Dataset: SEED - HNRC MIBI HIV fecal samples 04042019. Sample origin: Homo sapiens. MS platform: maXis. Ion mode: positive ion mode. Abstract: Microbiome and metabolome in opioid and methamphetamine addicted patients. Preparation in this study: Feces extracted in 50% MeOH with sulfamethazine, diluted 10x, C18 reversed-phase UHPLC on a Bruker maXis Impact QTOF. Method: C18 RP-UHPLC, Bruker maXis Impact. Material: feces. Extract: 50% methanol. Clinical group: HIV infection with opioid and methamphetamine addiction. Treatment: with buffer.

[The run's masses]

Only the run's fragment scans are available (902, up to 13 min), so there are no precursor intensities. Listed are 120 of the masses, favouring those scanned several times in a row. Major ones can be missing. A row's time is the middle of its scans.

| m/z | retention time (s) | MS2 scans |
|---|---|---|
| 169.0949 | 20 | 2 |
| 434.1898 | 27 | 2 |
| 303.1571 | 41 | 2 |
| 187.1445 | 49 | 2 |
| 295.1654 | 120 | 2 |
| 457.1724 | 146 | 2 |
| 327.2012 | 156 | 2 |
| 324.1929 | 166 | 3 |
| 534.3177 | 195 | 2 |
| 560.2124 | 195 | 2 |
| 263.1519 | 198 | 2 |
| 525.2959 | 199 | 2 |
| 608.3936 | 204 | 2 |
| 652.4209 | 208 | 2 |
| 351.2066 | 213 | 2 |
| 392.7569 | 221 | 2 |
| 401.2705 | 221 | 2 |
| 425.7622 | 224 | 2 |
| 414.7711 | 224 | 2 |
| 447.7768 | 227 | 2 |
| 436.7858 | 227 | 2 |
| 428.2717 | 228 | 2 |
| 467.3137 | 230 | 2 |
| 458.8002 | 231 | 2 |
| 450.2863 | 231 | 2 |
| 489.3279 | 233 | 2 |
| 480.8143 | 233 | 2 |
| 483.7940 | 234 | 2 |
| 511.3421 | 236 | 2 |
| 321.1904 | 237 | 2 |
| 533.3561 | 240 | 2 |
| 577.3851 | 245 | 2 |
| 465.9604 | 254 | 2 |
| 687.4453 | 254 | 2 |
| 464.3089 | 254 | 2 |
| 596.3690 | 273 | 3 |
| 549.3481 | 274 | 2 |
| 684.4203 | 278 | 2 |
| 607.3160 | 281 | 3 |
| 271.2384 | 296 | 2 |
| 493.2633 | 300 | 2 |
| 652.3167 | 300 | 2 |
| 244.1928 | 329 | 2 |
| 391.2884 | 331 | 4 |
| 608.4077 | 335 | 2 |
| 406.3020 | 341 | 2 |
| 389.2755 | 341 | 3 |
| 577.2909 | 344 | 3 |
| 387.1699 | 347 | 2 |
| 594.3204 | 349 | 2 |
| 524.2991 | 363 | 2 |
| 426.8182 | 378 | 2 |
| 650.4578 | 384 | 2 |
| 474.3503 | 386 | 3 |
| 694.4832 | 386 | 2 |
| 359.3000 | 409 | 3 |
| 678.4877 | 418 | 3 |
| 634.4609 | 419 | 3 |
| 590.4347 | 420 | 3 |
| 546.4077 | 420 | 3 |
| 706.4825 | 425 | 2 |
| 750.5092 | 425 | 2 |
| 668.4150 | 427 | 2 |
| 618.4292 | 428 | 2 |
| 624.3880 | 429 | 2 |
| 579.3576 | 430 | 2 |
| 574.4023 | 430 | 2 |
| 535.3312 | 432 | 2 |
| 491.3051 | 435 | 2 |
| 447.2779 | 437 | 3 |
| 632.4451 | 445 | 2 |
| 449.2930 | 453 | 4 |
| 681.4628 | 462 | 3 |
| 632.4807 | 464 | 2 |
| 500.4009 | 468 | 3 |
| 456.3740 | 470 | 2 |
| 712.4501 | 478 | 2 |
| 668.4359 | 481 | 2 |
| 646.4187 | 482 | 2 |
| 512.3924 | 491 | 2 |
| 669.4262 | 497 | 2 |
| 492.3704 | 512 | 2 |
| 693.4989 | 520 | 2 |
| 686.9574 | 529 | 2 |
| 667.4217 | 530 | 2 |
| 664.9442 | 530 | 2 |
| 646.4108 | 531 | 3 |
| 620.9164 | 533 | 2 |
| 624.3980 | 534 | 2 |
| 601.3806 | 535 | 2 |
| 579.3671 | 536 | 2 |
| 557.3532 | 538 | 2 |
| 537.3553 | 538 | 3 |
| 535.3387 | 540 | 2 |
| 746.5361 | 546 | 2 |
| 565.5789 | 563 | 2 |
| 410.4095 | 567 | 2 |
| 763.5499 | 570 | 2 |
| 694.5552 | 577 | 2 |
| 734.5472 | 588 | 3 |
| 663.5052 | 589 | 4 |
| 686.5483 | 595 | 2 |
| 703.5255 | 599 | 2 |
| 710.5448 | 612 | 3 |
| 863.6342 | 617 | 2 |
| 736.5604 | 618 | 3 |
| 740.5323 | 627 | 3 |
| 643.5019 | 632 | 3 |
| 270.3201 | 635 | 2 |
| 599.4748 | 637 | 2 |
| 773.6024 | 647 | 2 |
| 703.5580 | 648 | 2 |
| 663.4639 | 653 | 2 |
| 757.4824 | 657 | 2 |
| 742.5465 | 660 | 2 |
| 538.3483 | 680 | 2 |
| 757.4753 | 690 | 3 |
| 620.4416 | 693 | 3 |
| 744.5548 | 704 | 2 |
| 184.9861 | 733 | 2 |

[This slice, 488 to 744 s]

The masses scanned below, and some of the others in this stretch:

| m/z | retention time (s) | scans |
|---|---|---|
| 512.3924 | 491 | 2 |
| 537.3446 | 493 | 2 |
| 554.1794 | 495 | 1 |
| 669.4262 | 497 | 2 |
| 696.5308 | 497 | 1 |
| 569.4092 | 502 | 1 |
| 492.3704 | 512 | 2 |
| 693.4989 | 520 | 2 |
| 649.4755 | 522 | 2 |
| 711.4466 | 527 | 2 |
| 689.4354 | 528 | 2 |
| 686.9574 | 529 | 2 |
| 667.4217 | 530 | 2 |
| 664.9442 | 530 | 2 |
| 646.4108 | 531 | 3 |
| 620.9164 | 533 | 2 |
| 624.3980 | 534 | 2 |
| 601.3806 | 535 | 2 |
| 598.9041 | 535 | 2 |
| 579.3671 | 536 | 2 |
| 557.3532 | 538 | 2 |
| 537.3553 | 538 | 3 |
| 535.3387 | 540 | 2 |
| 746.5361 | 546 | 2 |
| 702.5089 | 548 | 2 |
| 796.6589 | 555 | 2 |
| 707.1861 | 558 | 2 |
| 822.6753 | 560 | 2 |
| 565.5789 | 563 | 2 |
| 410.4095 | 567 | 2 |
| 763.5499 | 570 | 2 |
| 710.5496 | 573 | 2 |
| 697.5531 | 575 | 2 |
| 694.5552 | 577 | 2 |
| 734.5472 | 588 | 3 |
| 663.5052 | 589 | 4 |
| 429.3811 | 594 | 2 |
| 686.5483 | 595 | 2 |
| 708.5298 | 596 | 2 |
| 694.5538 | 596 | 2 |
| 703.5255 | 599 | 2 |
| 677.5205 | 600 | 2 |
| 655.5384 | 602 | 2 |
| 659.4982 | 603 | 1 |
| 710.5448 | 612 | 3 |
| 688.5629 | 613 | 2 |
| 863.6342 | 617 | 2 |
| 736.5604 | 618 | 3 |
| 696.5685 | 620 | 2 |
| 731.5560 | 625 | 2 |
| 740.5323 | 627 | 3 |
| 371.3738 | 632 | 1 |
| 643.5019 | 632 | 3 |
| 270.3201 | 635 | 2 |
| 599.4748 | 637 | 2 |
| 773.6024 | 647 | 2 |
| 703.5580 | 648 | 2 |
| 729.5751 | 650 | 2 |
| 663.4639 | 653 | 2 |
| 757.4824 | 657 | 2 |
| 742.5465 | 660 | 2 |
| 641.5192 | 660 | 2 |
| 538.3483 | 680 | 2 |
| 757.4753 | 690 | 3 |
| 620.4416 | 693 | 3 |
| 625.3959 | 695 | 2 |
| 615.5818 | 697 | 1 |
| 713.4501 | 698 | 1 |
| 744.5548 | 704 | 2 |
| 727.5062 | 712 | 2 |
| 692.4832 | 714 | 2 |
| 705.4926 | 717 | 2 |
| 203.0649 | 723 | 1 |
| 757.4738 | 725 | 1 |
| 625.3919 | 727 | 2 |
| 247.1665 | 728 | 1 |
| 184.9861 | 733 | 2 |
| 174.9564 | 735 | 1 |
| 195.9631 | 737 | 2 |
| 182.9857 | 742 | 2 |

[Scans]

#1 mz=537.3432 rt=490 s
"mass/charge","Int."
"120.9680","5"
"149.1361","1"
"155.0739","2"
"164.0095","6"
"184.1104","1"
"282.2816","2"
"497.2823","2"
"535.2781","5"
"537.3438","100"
Likely siloxane background ion. This scan alone may not settle the call. Estimated probability 0.89.

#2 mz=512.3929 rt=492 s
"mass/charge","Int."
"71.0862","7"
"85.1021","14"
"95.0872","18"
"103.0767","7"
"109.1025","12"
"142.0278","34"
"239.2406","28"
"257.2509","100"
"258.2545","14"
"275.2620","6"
Low-mass fragments fit 109.1025 C8H13+, 85.1021 C6H13+, 71.0862 C5H11+.

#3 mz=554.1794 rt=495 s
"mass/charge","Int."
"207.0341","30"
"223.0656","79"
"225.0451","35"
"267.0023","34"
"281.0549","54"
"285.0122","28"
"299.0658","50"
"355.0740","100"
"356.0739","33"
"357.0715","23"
Likely siloxane background ion. This scan alone may not settle the call. Estimated probability 0.92.

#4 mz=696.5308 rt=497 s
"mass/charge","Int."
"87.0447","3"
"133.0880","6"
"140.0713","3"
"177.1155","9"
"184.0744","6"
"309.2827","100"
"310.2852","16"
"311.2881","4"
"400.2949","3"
Best ion formula, uncertain: C36H74NO11+. Some main peaks are unassigned, so the spectrum may be mixed.

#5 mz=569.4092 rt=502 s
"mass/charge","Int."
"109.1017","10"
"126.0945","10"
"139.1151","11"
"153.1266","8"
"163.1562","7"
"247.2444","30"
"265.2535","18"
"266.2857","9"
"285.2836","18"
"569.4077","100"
Low-mass fragments fit 163.1562 C6H19N4O+, 109.1017 C8H13+.

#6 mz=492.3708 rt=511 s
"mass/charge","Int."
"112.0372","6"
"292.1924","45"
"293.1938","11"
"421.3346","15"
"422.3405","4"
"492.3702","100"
Best ion formula, uncertain: C27H51NNaO5+. This scan alone may not settle the call.

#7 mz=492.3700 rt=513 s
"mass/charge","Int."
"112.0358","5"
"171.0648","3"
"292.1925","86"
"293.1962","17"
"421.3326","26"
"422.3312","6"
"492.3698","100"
Best ion formula, uncertain: C27H51NNaO5+. This scan alone may not settle the call.

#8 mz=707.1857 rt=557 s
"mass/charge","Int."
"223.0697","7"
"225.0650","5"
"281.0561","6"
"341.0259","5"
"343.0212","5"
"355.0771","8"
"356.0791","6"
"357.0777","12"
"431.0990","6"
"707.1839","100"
Best ion formula, uncertain: C30H36NaO18+. This scan alone may not settle the call. Estimated probability 0.60.
Peak assignments:
- m/z 707.1839 C30H36NaO18+ (precursor)
- m/z 281.0561 C18H10NaO2+

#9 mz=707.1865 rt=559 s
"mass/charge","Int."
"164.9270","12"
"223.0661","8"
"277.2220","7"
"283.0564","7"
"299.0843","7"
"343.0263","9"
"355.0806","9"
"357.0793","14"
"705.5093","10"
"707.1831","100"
Best ion formula, uncertain: C30H36NaO18+. This scan alone may not settle the call.

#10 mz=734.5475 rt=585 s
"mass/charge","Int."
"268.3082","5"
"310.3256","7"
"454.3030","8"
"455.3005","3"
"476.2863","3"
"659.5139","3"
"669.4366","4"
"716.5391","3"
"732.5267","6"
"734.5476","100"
Precursor loses H2O to 716.5391, C2H5NO2 to 659.5139.

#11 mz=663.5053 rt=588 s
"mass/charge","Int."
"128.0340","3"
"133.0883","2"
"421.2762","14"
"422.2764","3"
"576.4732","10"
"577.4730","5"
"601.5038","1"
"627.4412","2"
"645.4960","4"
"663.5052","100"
Precursor loses H2O to 645.4960. Low-mass fragments fit 128.0340 C5H6NO3+.

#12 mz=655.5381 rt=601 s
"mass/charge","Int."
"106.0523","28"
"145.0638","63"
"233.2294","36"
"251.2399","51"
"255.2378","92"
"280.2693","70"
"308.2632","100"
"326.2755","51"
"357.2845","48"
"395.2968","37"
Unknown.

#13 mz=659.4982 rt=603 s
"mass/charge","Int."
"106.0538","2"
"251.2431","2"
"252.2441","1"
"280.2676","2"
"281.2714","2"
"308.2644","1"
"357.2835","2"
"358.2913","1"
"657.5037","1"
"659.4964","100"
Best ion formula, uncertain: C42H68NaO4+. Another ion of the same compound would help confirm this.

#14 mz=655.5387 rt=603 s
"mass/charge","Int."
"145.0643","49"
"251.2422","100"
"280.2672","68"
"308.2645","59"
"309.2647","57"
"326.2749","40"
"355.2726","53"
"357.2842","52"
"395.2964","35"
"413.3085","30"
Unknown.

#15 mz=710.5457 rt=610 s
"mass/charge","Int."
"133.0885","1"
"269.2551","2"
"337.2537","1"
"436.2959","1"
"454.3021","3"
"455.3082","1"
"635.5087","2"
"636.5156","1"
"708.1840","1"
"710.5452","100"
Precursor loses C2H5NO2 to 635.5087.

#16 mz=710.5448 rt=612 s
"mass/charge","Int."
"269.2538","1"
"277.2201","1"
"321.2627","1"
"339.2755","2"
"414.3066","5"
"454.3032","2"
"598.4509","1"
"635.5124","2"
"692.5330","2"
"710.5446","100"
Precursor loses H2O to 692.5330, C2H5NO2 to 635.5124.

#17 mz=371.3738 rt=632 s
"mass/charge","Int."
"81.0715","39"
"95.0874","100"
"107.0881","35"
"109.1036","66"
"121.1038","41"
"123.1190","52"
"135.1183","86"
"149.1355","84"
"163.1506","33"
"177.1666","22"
No confident match or formula.

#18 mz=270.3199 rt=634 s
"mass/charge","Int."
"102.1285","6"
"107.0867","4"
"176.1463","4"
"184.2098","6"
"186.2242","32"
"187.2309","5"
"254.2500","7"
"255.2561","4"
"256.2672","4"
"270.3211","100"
No annotation.

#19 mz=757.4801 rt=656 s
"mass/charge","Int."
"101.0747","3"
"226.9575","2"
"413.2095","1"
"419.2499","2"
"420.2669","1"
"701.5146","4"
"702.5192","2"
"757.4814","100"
Best ion formula, uncertain: C39H70N2O10P+. This scan alone may not settle the call.

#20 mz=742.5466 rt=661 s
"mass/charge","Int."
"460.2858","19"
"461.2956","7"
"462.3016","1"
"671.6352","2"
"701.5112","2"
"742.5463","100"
Candidate ion formulas, none certain: C41H76NO10+, score 0.12.

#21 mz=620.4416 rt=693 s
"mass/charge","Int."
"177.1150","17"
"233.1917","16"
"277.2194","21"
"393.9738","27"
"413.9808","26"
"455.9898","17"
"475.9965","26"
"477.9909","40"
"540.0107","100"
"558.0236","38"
Ion formula C32H62NO10+; adduct and structure open. This scan alone may not settle the call. Some main peaks are unassigned, so the spectrum may be mixed.

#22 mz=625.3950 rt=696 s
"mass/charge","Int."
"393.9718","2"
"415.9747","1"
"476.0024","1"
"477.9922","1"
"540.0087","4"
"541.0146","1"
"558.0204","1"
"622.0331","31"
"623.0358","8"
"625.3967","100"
Ion formula C32H58NaO10+; adduct and structure open. Another ion of the same compound would help confirm this.

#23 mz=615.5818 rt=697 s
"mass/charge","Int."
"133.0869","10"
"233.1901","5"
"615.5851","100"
Likely inorganic or metal-containing ion. This scan alone may not settle the call. Estimated probability 0.78.

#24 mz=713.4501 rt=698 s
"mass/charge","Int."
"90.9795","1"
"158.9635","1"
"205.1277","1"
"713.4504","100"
Best ion formula, uncertain: C36H66NaO12+. Another ion of the same compound would help confirm this.

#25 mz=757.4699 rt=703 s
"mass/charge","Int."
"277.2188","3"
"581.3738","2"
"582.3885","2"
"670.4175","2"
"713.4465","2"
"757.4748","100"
Best ion formula, uncertain: C38H70NaO13+. Another ion of the same compound would help confirm this.

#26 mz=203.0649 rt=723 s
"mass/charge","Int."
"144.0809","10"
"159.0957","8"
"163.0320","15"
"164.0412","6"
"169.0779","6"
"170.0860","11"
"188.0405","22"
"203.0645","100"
Ion C11H11N2S+, likely [M+H]+ of C11H10N2S; structure open. Estimated probability 0.81. Likely class: Benzimidazoles.
Candidates, with the chance of each:
- 1,6-dimethyl-[1,3]thiazolo[3,2-a]benzimidazole, Cc1ccc2c(c1)nc1scc(C)n12 as [M+H]+ 0.27
- 1,4-dimethyl-[1,3]thiazolo[3,2-a]benzimidazol-4-ium, Cc1csc2n1c1ccccc1[n+]2C as [M]+ 0.15
- Cc1ccc2nc3scc(C)n3c2c1 as [M+H]+ (in silico) 0.10
- other 0.48
Peak assignments:
- m/z 203.0645 C11H11N2S+ (precursor)
- m/z 163.0320 C8H7N2S+ loss of C3H4
- m/z 144.0809 C10H10N+ loss of CHNS

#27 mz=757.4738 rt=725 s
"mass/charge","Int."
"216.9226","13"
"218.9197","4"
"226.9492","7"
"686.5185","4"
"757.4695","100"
Ion formula C38H70NaO13+; adduct and structure open. Another ion of the same compound would help confirm this.

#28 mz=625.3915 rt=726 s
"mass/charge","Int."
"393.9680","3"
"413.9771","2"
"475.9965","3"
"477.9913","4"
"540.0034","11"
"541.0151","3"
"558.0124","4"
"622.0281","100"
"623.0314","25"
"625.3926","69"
Ion formula C32H58NaO10+; adduct and structure open. Another ion of the same compound would help confirm this. Some main peaks are unassigned, so the spectrum may be mixed.

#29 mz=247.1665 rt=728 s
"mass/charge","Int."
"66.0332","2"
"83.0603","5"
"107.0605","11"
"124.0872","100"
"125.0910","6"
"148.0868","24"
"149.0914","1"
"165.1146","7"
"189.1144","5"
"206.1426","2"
Best ion formula, uncertain: C12H19N6+. Estimated probability 0.74.
Peak assignments:
- m/z 189.1144 C10H13N4+ loss of C2H6N2
- m/z 165.1146 C8H13N4+ loss of C4H6N2
- m/z 148.0868 C8H10N3+ loss of C4H9N3
- m/z 124.0872 C6H10N3+ loss of C6H9N3
- m/z 107.0605 C6H7N2+ loss of C6H12N4
- m/z 83.0603 C4H7N2+ loss of C8H12N4

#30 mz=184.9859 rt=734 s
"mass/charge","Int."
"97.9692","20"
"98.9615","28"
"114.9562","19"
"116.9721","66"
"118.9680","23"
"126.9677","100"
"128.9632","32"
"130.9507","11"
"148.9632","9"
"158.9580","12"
Likely inorganic or metal-containing ion. Estimated probability 0.80.

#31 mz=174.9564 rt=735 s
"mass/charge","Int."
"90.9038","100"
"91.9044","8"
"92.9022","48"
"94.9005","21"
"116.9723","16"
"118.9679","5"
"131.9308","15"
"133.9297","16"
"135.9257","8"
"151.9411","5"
Likely inorganic or metal-containing ion. Estimated probability 0.80.

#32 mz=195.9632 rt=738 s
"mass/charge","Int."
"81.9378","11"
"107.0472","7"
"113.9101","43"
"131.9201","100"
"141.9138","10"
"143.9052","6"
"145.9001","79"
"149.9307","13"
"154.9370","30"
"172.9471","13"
Likely inorganic or metal-containing ion. Estimated probability 0.80.

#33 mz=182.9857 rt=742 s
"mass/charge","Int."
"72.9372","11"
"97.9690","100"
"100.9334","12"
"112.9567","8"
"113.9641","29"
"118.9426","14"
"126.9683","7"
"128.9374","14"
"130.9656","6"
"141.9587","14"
Likely inorganic or metal-containing ion. Estimated probability 0.80.

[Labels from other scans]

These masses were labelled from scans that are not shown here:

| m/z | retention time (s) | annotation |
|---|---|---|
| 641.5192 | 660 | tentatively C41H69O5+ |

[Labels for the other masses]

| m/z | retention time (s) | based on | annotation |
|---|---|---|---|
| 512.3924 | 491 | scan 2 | no label |
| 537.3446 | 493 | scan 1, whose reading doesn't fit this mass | no label |
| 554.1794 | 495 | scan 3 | probably a siloxane background ion |
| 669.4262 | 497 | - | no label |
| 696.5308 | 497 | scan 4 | tentatively C36H74NO11+ (the spectrum may be mixed) |
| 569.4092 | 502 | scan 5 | no label |
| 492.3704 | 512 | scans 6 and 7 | tentatively C27H51NNaO5+ |
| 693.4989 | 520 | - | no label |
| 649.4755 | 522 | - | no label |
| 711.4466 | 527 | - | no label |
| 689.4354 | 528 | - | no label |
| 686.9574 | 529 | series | probably a PEG-type polymer or detergent, one of a series 44.026 Da apart in neutral mass |
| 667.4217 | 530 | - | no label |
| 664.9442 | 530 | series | probably a PEG-type polymer or detergent, one of a series 44.026 Da apart in neutral mass |
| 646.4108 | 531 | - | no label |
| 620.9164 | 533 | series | probably a PEG-type polymer or detergent, one of a series 44.026 Da apart in neutral mass |
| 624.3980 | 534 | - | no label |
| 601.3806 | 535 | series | probably a PEG-type polymer or detergent, one of a series 44.026 Da apart in neutral mass |
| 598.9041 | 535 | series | probably a PEG-type polymer or detergent, one of a series 44.026 Da apart in neutral mass |
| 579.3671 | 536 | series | probably a PEG-type polymer or detergent, one of a series 44.026 Da apart in neutral mass |
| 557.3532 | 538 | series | probably a PEG-type polymer or detergent, one of a series 44.026 Da apart in neutral mass |
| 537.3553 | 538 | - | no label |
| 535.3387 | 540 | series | probably a PEG-type polymer or detergent, one of a series 44.026 Da apart in neutral mass |
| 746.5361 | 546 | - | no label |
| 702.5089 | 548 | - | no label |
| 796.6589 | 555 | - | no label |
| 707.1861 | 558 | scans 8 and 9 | tentatively C30H36NaO18+ |
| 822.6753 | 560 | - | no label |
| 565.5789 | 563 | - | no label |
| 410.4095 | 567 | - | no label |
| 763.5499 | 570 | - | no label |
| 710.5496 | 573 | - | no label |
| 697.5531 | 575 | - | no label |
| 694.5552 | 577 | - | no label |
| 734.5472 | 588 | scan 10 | no label |
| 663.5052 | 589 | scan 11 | no label |
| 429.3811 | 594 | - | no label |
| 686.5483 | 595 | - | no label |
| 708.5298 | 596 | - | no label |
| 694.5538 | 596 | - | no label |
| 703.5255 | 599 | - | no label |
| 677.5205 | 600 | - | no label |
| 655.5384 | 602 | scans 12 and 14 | no label |
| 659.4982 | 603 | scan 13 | tentatively C42H68NaO4+ |
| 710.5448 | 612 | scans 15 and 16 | no label |
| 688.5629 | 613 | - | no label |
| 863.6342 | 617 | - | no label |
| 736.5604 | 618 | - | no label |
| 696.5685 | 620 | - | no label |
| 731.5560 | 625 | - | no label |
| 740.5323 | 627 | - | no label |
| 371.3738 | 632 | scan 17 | no label |
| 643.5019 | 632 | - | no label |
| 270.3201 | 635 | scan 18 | no label |
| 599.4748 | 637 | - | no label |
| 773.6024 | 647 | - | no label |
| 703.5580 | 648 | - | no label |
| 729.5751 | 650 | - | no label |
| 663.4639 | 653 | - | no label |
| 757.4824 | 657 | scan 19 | tentatively C39H70N2O10P+ |
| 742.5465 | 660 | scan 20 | no label |
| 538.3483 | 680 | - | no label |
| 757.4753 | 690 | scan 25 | tentatively C38H70NaO13+ |
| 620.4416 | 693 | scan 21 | probably C32H62NO10+ (the spectrum may be mixed) |
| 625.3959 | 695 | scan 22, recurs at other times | probably C32H58NaO10+ (perhaps background, or a peak's tail) |
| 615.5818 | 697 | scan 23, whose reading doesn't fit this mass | no label |
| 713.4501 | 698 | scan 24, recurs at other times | tentatively C36H66NaO12+ (perhaps background, or a peak's tail) |
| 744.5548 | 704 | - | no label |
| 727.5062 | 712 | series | probably a PEG-type polymer or detergent, one of a series 44.026 Da apart in neutral mass |
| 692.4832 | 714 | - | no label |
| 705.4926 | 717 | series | probably a PEG-type polymer or detergent, one of a series 44.026 Da apart in neutral mass |
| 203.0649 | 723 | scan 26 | probably C11H10N2S [M+H]+ |
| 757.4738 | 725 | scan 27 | probably C38H70NaO13+ |
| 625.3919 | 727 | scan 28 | probably C32H58NaO10+ (the spectrum may be mixed) |
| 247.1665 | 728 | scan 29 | tentatively C12H19N6+ |
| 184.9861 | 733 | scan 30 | probably an inorganic or metal-containing ion |
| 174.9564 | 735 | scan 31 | probably an inorganic or metal-containing ion |
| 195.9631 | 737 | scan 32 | probably an inorganic or metal-containing ion |
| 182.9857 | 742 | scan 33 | probably an inorganic or metal-containing ion |